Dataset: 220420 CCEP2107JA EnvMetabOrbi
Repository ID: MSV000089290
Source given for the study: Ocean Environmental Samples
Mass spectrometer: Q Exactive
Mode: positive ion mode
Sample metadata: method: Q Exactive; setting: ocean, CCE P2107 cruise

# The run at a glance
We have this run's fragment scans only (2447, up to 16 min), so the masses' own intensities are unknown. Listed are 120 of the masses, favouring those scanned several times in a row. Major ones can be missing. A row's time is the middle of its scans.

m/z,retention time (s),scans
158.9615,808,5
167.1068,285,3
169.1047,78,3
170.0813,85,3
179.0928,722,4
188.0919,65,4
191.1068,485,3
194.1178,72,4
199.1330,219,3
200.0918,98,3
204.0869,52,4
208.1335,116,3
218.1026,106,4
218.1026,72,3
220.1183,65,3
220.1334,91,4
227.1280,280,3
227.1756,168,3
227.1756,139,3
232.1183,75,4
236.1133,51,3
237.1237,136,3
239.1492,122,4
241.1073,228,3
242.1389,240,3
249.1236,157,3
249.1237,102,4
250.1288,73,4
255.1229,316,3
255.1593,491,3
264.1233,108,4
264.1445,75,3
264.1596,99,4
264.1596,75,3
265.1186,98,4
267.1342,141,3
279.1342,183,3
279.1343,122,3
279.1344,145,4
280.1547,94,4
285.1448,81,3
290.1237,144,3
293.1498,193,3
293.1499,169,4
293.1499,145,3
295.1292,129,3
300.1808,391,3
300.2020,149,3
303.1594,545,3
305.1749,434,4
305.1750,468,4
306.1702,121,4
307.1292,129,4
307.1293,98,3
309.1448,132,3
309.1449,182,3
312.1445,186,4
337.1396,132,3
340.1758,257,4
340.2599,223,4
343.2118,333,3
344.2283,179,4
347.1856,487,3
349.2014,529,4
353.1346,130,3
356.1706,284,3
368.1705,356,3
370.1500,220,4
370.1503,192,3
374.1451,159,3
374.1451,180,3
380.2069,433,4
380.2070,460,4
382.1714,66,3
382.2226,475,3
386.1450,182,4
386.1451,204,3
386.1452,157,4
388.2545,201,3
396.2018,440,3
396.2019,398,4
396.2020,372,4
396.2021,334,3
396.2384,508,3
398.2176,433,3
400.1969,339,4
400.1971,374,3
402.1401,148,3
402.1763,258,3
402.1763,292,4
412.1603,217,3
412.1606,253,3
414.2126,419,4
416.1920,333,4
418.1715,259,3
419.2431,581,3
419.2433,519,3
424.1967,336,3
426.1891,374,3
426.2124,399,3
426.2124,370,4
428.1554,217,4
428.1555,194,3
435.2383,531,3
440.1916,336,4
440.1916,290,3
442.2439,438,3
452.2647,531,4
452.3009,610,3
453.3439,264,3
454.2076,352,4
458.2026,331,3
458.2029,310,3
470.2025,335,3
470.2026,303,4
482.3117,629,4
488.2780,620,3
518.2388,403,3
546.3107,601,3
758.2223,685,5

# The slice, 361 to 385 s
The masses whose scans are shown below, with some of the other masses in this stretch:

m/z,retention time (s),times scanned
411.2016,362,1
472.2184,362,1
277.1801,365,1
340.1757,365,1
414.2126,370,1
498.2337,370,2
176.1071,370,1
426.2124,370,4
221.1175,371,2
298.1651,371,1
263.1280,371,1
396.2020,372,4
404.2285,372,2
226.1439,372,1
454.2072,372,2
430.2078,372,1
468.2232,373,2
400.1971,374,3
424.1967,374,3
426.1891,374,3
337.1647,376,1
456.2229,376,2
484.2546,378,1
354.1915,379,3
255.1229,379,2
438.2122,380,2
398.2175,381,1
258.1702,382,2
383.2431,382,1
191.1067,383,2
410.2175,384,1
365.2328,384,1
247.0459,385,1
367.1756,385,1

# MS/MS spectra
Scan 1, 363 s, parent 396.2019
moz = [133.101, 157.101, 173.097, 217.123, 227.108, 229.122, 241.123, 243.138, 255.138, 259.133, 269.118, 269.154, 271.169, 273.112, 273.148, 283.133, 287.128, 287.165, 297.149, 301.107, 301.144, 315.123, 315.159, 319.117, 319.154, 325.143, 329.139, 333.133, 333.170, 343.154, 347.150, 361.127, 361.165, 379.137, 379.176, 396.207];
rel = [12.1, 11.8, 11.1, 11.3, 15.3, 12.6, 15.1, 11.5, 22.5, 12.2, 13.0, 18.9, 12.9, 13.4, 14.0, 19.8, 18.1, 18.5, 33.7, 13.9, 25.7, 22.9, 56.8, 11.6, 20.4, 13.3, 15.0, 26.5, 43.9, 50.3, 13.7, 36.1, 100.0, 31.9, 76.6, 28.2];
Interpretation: Likely formula C20H26O7 ([M+NH4]+, ion C20H30NO7+). Confidence 0.98.
Peaks: 157.101 C12H13+ | 173.097 C12H13O+ | 217.123 C14H17O2+ | 229.122 C15H17O2+ | 243.138 C16H19O2+ | 255.138 C17H19O2+ | 259.133 C16H19O3+ | 269.118 C17H17O3+ | 269.154 C18H21O2+ | 271.169 C18H23O2+ | 273.148 C17H21O3+ | 283.133 C18H19O3+ | 287.128 C17H19O4+ | 287.165 C18H23O3+ | 297.149 C19H21O3+ | 301.107 C17H17O5+ | 301.144 C18H21O4+ | 315.123 C18H19O5+ | 315.159 C19H23O4+ | 319.117 C17H19O6+ | 319.154 C18H23O5+ loss of C2H7NO2 | 325.143 C20H21O4+ | 329.139 C19H21O5+ | 333.133 C18H21O6+ | 333.170 C19H25O5+ loss of CH5NO2 | 343.154 C20H23O5+ loss of 2 H2O + NH3 | 347.150 C19H23O6+ | 361.165 C20H25O6+ loss of H2O + NH3 | 379.176 C20H27O7+ loss of NH3

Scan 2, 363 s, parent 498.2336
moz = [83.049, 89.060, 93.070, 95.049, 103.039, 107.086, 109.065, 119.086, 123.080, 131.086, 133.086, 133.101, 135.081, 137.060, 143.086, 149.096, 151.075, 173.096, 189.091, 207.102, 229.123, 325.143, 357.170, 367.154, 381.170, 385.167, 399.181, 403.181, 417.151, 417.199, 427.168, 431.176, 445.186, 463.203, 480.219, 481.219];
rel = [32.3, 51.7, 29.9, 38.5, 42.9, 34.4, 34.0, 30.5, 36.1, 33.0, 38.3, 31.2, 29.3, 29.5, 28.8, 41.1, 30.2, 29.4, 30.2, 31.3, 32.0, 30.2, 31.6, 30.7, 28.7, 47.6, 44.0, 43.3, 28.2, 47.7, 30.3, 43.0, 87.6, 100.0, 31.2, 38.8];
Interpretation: Ion formula C24H36NO10+; adduct and structure open. Confidence 0.97.
Peaks: 83.049 C5H7O+ | 89.060 C4H9O2+ | 93.070 C7H9+ | 95.049 C6H7O+ | 103.039 C4H7O3+ | 107.086 C8H11+ | 109.065 C7H9O+ | 119.086 C9H11+ | 123.080 C8H11O+ | 135.081 C9H11O+ | 137.060 C8H9O2+ | 143.086 C11H11+ | 151.075 C9H11O2+ | 173.096 C12H13O+ | 189.091 C12H13O2+ | 207.102 C12H15O3+ | 229.123 C15H17O2+ | 357.170 C21H25O5+ | 367.154 C22H23O5+ | 381.170 C23H25O5+ | 399.181 C23H27O6+ | 417.199 C19H31NO9+• | 445.186 C24H29O8+ loss of 2 H2O + NH3

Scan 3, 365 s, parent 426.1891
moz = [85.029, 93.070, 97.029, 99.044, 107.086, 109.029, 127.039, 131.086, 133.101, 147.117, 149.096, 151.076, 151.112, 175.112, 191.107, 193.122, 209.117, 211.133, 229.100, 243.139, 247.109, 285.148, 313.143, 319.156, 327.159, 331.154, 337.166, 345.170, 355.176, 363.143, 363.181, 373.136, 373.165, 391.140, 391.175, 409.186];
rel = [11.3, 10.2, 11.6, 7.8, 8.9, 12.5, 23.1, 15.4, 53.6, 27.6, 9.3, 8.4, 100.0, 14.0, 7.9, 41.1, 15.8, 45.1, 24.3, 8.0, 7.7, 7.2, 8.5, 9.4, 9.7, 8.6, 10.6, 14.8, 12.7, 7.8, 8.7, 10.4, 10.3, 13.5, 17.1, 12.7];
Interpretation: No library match. Ranked ion formulas (unconfirmed): C17H33NO9P+ 0.69; C22H29NNaO6+ 0.18. If C17H33NO9P+: peaks explained: 247.109 C11H20O4P+, 243.139 C16H19O2+, 211.133 C12H19O3+, 209.117 C12H17O3+, 193.122 C12H17O2+, 191.107 C12H15O2+, 175.112 C12H15O+, 151.112 C10H15O+, 151.076 C9H11O2+, 147.117 C11H15+, 127.039 C6H7O3+, 109.029 C6H5O2+, 107.086 C8H11+, 99.044 C5H7O2+, 97.029 C5H5O2+, 93.070 C7H9+, 85.029 C4H5O2+.

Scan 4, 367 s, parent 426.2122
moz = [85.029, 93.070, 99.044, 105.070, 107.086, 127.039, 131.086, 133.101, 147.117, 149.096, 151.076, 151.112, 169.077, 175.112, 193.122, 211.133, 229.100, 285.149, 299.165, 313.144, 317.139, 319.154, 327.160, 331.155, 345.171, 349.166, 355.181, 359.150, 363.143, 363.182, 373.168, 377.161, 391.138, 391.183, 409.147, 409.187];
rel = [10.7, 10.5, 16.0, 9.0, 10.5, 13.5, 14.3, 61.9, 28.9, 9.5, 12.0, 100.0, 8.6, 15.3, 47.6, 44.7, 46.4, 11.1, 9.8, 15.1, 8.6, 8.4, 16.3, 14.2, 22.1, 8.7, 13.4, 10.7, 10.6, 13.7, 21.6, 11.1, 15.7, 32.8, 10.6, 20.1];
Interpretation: Likely formula C21H28O8 ([M+NH4]+, ion C21H32NO8+). Confidence 0.98.
Peaks: 85.029 C4H5O2+ | 93.070 C7H9+ | 99.044 C5H7O2+ | 105.070 C8H9+ | 107.086 C8H11+ | 127.039 C6H7O3+ | 147.117 C11H15+ | 151.076 C9H11O2+ | 151.112 C10H15O+ | 175.112 C12H15O+ | 193.122 C12H17O2+ | 211.133 C12H19O3+ | 285.149 C18H21O3+ | 299.165 C19H23O3+ | 313.144 C19H21O4+ | 317.139 C18H21O5+ | 319.154 C18H23O5+ | 327.160 C20H23O4+ | 331.155 C19H23O5+ | 345.171 C20H25O5+ | 349.166 C19H25O6+ loss of C2H7NO2 | 359.150 C20H23O6+ | 363.143 C19H23O7+ | 363.182 C20H27O6+ loss of CH5NO2 | 377.161 C20H25O7+ | 409.187 C21H29O8+ loss of NH3

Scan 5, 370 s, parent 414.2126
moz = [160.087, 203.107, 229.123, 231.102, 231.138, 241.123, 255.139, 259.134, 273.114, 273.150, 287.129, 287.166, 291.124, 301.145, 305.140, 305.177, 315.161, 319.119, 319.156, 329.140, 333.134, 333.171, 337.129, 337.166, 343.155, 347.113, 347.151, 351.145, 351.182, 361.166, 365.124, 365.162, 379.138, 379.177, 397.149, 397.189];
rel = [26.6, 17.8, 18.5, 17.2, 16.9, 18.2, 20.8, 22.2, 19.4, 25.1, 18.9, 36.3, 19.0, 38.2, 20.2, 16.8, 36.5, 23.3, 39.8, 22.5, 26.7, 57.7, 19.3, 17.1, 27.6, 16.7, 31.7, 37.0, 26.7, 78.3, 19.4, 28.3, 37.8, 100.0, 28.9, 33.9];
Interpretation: Likely formula C20H28O8 ([M+NH4]+, ion C20H32NO8+).

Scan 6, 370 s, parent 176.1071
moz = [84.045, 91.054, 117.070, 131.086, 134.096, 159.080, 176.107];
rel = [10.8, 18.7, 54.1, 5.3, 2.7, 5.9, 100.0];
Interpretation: Likely formula C11H13NO ([M+H]+, ion C11H14NO+). Confidence 0.93.
Peaks: 84.045 C4H6NO+ loss of C7H8 | 91.054 C7H7+ loss of C4H7NO | 117.070 C9H9+ loss of C2H5NO | 134.096 C9H12N+ loss of C2H2O | 159.080 C11H11O+ loss of NH3 | 176.107 C11H14NO+ precursor
Possible structures (probability): O=C1CCC(Cc2ccccc2)N1 as [M+H]+: 10% | 4-amino-5-phenylpentanoic acid, NC(CCC(=O)O)Cc1ccccc1 as [M+H-H2O]+: 3% | something else: 87%

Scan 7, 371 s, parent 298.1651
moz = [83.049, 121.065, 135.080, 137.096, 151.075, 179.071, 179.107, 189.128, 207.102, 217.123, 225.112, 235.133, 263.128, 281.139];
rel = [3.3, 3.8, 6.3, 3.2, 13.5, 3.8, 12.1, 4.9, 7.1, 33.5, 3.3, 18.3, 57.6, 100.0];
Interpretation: Likely formula C15H20O5 ([M+NH4]+, ion C15H24NO5+). Confidence 1.00.
Peaks: 135.080 C9H11O+ | 151.075 C9H11O2+ | 179.107 C11H15O2+ | 189.128 C13H17O+ | 207.102 C12H15O3+ loss of C3H9NO2 | 217.123 C14H17O2+ | 235.133 C14H19O3+ loss of CH5NO2 | 263.128 C15H19O4+ loss of H2O + NH3 | 281.139 C15H21O5+ loss of NH3

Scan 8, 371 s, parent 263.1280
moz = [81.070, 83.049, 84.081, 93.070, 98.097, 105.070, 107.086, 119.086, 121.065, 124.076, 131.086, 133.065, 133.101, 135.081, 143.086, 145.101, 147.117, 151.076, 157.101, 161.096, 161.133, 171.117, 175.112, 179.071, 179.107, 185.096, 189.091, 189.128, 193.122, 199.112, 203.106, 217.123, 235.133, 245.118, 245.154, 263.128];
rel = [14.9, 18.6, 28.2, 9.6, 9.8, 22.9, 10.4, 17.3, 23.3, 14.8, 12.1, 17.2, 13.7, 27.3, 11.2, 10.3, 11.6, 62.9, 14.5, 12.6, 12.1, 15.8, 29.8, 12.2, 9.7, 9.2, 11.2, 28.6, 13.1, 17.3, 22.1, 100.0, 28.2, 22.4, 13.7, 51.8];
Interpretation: Comes out with scan 7, and together they fit one molecule, C15H20O5, as [M+NH4]+ there and [M+H-H2O]+ here. Going by this scan only: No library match. No formula scored well. Mass differences fit H2O to 245.118, CO to 235.133, CH2O2 to 217.123, C2H2O3 to 189.128. By mass alone: 171.117 C13H15+, 161.133 C12H17+, 157.101 C12H13+, 151.076 C9H11O2+, 147.117 C11H15+, 143.086 C11H11+, 135.081 C9H11O+, 124.076 C7H10NO+, 121.065 C8H9O+, 119.086 C9H11+, 107.086 C8H11+, 105.070 C8H9+, 98.097 C6H12N+, 93.070 C7H9+, 84.081 C5H10N+, 83.049 C5H7O+, 81.070 C6H9+. Commonly read as 84.081 (lysine or pipecolate immonium), though other structures fit.

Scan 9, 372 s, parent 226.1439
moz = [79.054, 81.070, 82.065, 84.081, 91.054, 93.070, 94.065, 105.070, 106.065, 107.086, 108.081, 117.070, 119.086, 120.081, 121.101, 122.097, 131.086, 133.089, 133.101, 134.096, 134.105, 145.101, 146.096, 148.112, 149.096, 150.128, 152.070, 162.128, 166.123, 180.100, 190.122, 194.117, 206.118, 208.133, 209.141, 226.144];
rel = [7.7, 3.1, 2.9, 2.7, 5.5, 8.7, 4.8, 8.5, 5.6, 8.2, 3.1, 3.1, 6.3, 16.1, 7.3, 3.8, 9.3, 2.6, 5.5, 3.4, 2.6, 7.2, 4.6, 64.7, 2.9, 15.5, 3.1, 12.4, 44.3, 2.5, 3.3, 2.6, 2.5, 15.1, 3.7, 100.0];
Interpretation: Likely formula C12H19NO3 ([M+H]+, ion C12H20NO3+). Confidence 0.98.
Peaks: 79.054 C6H7+ | 81.070 C6H9+ | 82.065 C5H8N+ | 84.081 C5H10N+ | 91.054 C7H7+ | 93.070 C7H9+ | 94.065 C6H8N+ | 105.070 C8H9+ | 106.065 C7H8N+ | 107.086 C8H11+ | 108.081 C7H10N+ | 117.070 C9H9+ | 119.086 C9H11+ | 120.081 C8H10N+ | 122.097 C8H12N+ | 134.096 C9H12N+ loss of C3H8O3 | 146.096 C10H12N+ | 148.112 C10H14N+ loss of C2H6O3 | 150.128 C10H16N+ loss of C2H4O3 | 152.070 C8H10NO2+ loss of C4H10O | 162.128 C11H16N+ loss of CH2O2 + H2O | 166.123 C10H16NO+ loss of C2H4O2 | 190.122 C12H16NO+ loss of 2 H2O | 194.117 C11H16NO2+ loss of CH4O | 208.133 C12H18NO2+ loss of H2O | 226.144 C12H20NO3+ precursor

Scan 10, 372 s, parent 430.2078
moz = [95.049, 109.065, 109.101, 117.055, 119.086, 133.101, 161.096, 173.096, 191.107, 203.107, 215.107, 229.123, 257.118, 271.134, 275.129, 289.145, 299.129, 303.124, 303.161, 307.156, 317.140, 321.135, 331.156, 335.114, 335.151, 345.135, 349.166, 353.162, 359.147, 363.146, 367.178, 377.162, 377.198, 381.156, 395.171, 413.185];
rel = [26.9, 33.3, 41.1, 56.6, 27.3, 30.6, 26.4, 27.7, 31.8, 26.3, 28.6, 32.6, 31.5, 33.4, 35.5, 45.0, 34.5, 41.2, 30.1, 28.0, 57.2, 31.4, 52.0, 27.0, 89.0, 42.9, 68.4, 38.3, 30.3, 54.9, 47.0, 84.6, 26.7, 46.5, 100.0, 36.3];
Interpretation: Likely formula C20H28O9 ([M+NH4]+, ion C20H32NO9+).

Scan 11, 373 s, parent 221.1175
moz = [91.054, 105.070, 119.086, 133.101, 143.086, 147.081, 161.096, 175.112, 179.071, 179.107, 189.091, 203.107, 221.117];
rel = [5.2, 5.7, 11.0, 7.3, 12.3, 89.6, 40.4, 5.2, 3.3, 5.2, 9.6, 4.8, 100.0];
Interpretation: Ion formula C13H17O3+; adduct and structure open. Confidence 1.00.
Peaks: 91.054 C7H7+ | 105.070 C8H9+ | 119.086 C9H11+ | 143.086 C11H11+ loss of C2H6O3 | 147.081 C10H11O+ loss of C3H6O2 | 161.096 C11H13O+ loss of C2H4O2 | 175.112 C12H15O+ loss of CH2O2 | 179.107 C11H15O2+ loss of C2H2O | 189.091 C12H13O2+ loss of CH4O | 203.107 C13H15O2+ loss of H2O | 221.117 C13H17O3+ precursor

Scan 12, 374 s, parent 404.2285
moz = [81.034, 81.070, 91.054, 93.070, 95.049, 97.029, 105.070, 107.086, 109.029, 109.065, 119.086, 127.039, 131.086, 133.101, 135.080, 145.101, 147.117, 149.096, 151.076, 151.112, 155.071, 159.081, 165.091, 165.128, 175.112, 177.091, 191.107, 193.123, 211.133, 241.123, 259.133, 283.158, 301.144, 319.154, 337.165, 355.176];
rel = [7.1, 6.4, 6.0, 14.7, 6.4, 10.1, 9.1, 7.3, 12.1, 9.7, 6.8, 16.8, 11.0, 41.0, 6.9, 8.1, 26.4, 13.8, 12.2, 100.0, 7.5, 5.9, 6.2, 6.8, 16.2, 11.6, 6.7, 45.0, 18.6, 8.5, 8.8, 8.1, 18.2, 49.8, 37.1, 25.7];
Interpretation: Likely formula C19H30O8 ([M+NH4]+, ion C19H34NO8+). Confidence 1.00. Class: Fatty Acyls.
Peaks: 81.034 C5H5O+ | 81.070 C6H9+ | 91.054 C7H7+ | 93.070 C7H9+ | 95.049 C6H7O+ | 97.029 C5H5O2+ | 105.070 C8H9+ | 107.086 C8H11+ | 109.029 C6H5O2+ | 109.065 C7H9O+ | 119.086 C9H11+ | 127.039 C6H7O3+ | 135.080 C9H11O+ | 147.117 C11H15+ | 151.076 C9H11O2+ | 151.112 C10H15O+ | 155.071 C8H11O3+ | 159.081 C11H11O+ | 165.091 C10H13O2+ | 165.128 C11H17O+ | 175.112 C12H15O+ | 177.091 C11H13O2+ | 191.107 C12H15O2+ | 193.123 C12H17O2+ | 211.133 C12H19O3+ | 241.123 C16H17O2+ | 259.133 C16H19O3+ | 301.144 C18H21O4+ | 319.154 C18H23O5+ | 337.165 C18H25O6+ | 355.176 C18H27O7+
Possible structures for C19H30O8 [M+NH4]+ (probability): CCC=CCC1C(=O)CCC1CC(=O)OCC1OC(OC)C(O)C(O)C1O (in silico): 16% | something else: 84%

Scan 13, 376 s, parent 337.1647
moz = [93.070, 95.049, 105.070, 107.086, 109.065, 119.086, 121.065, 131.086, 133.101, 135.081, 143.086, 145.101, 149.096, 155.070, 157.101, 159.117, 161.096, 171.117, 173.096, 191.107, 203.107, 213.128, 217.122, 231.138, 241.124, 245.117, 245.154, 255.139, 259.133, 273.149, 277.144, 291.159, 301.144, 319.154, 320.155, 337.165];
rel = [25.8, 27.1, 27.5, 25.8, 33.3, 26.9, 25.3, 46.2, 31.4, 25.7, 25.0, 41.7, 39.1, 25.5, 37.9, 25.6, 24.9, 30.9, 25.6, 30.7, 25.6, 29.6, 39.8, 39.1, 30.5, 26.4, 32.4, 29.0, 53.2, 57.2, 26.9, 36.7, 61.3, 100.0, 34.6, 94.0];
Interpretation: Ion formula C18H25O6+; adduct and structure open. Confidence 1.00.
Peaks: 93.070 C7H9+ | 95.049 C6H7O+ | 105.070 C8H9+ | 107.086 C8H11+ | 109.065 C7H9O+ | 119.086 C9H11+ | 121.065 C8H9O+ | 135.081 C9H11O+ | 143.086 C11H11+ | 155.070 C8H11O3+ | 157.101 C12H13+ | 159.117 C12H15+ | 161.096 C11H13O+ | 171.117 C13H15+ | 173.096 C12H13O+ | 191.107 C12H15O2+ | 203.107 C13H15O2+ | 213.128 C15H17O+ | 217.122 C14H17O2+ | 231.138 C15H19O2+ | 245.117 C15H17O3+ loss of C3H8O3 | 245.154 C16H21O2+ loss of C2H4O4 | 255.139 C17H19O2+ | 259.133 C16H19O3+ loss of C2H6O3 | 273.149 C17H21O3+ loss of CH2O2 + H2O | 277.144 C16H21O4+ loss of C2H4O2 | 291.159 C17H23O4+ loss of CH2O2 | 301.144 C18H21O4+ loss of 2 H2O | 319.154 C18H23O5+ loss of H2O | 337.165 C18H25O6+ precursor

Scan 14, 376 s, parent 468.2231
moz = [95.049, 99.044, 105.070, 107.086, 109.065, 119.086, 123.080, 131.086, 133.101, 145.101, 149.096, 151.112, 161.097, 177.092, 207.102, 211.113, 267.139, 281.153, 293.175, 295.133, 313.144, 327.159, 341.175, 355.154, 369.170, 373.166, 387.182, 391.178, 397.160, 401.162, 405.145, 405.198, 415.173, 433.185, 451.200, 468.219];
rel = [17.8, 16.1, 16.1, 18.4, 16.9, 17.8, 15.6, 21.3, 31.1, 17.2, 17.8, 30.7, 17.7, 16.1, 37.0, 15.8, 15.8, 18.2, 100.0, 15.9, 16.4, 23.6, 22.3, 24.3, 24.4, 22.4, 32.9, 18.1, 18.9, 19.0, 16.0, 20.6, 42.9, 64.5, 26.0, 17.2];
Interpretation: Likely formula C23H30O9 ([M+NH4]+, ion C23H34NO9+). Confidence 0.96.
Peaks: 95.049 C6H7O+ | 99.044 C5H7O2+ | 105.070 C8H9+ | 107.086 C8H11+ | 109.065 C7H9O+ | 119.086 C9H11+ | 123.080 C8H11O+ | 151.112 C10H15O+ | 161.097 C11H13O+ | 177.092 C11H13O2+ | 207.102 C12H15O3+ | 211.113 C15H15O+ | 293.175 C17H25O4+ | 327.159 C20H23O4+ | 341.175 C21H25O4+ | 355.154 C21H23O5+ | 369.170 C22H25O5+ | 373.166 C21H25O6+ | 433.185 C23H29O8+ loss of H2O + NH3 | 468.219 C23H34NO9+ precursor

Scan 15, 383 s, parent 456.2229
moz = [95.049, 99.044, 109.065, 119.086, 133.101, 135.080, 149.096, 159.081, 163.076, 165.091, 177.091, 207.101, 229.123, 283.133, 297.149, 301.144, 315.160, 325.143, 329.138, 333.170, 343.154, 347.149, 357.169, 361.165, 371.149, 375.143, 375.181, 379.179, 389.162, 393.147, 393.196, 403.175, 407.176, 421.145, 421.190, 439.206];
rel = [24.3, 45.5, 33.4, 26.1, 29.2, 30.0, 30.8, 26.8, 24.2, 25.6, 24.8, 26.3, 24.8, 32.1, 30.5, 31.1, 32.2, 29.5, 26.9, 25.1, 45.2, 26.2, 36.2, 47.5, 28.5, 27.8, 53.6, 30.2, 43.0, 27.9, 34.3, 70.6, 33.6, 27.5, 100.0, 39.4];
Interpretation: Likely formula C22H30O9 ([M+NH4]+, ion C22H34NO9+). Confidence 0.96.
Peaks: 95.049 C6H7O+ | 99.044 C5H7O2+ | 109.065 C7H9O+ | 119.086 C9H11+ | 135.080 C9H11O+ | 159.081 C11H11O+ | 163.076 C10H11O2+ | 165.091 C10H13O2+ | 177.091 C11H13O2+ | 207.101 C12H15O3+ | 229.123 C15H17O2+ | 297.149 C19H21O3+ | 315.160 C19H23O4+ | 325.143 C20H21O4+ | 329.138 C19H21O5+ | 333.170 C19H25O5+ | 343.154 C20H23O5+ | 347.149 C19H23O6+ | 357.169 C21H25O5+ | 361.165 C20H25O6+ | 371.149 C21H23O6+ | 375.181 C21H27O6+ | 403.175 C22H27O7+ loss of 2 H2O + NH3

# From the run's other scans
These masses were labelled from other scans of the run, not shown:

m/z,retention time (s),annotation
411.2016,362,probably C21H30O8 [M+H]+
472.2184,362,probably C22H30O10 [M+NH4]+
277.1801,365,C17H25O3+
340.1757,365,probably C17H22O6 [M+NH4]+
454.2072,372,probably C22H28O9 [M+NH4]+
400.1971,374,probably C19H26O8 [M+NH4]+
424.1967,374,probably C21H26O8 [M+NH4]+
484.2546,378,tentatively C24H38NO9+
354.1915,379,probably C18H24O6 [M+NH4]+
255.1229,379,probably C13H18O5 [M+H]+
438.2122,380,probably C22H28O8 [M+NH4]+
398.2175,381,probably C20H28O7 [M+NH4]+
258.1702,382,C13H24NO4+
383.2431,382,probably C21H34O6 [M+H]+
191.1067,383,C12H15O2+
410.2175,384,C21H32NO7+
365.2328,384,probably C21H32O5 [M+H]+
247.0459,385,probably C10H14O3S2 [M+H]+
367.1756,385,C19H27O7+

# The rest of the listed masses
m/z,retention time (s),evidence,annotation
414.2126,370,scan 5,probably C20H28O8 [M+NH4]+
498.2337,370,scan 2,C24H36NO10+
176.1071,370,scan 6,probably C11H13NO [M+H]+
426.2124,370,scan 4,probably C21H28O8 [M+NH4]+
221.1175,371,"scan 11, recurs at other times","C13H17O3+ (perhaps background, or a peak's tail)"
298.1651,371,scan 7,probably C15H20O5 [M+NH4]+
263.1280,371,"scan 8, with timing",probably [M+H-H2O]+ of the molecule that gives 298.1651 (C15H20O5)
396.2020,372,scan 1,probably C20H26O7 [M+NH4]+
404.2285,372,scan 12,probably C19H30O8 [M+NH4]+
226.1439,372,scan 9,probably C12H19NO3 [M+H]+
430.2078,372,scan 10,probably C20H28O9 [M+NH4]+
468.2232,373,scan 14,probably C23H30O9 [M+NH4]+
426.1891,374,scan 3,unassigned
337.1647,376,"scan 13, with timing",probably [M+H]+ of the molecule that gives 354.1915 (C18H24O6)
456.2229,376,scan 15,probably C22H30O9 [M+NH4]+

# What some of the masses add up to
- At 371 s, 2 masses probably come from one molecule, C15H20O5: 298.1651 [M+NH4]+ and 263.1280 [M+H-H2O]+.
- At 379 s, 2 masses probably come from one molecule, C18H24O6: 354.1915 [M+NH4]+ and 337.1647 [M+H]+.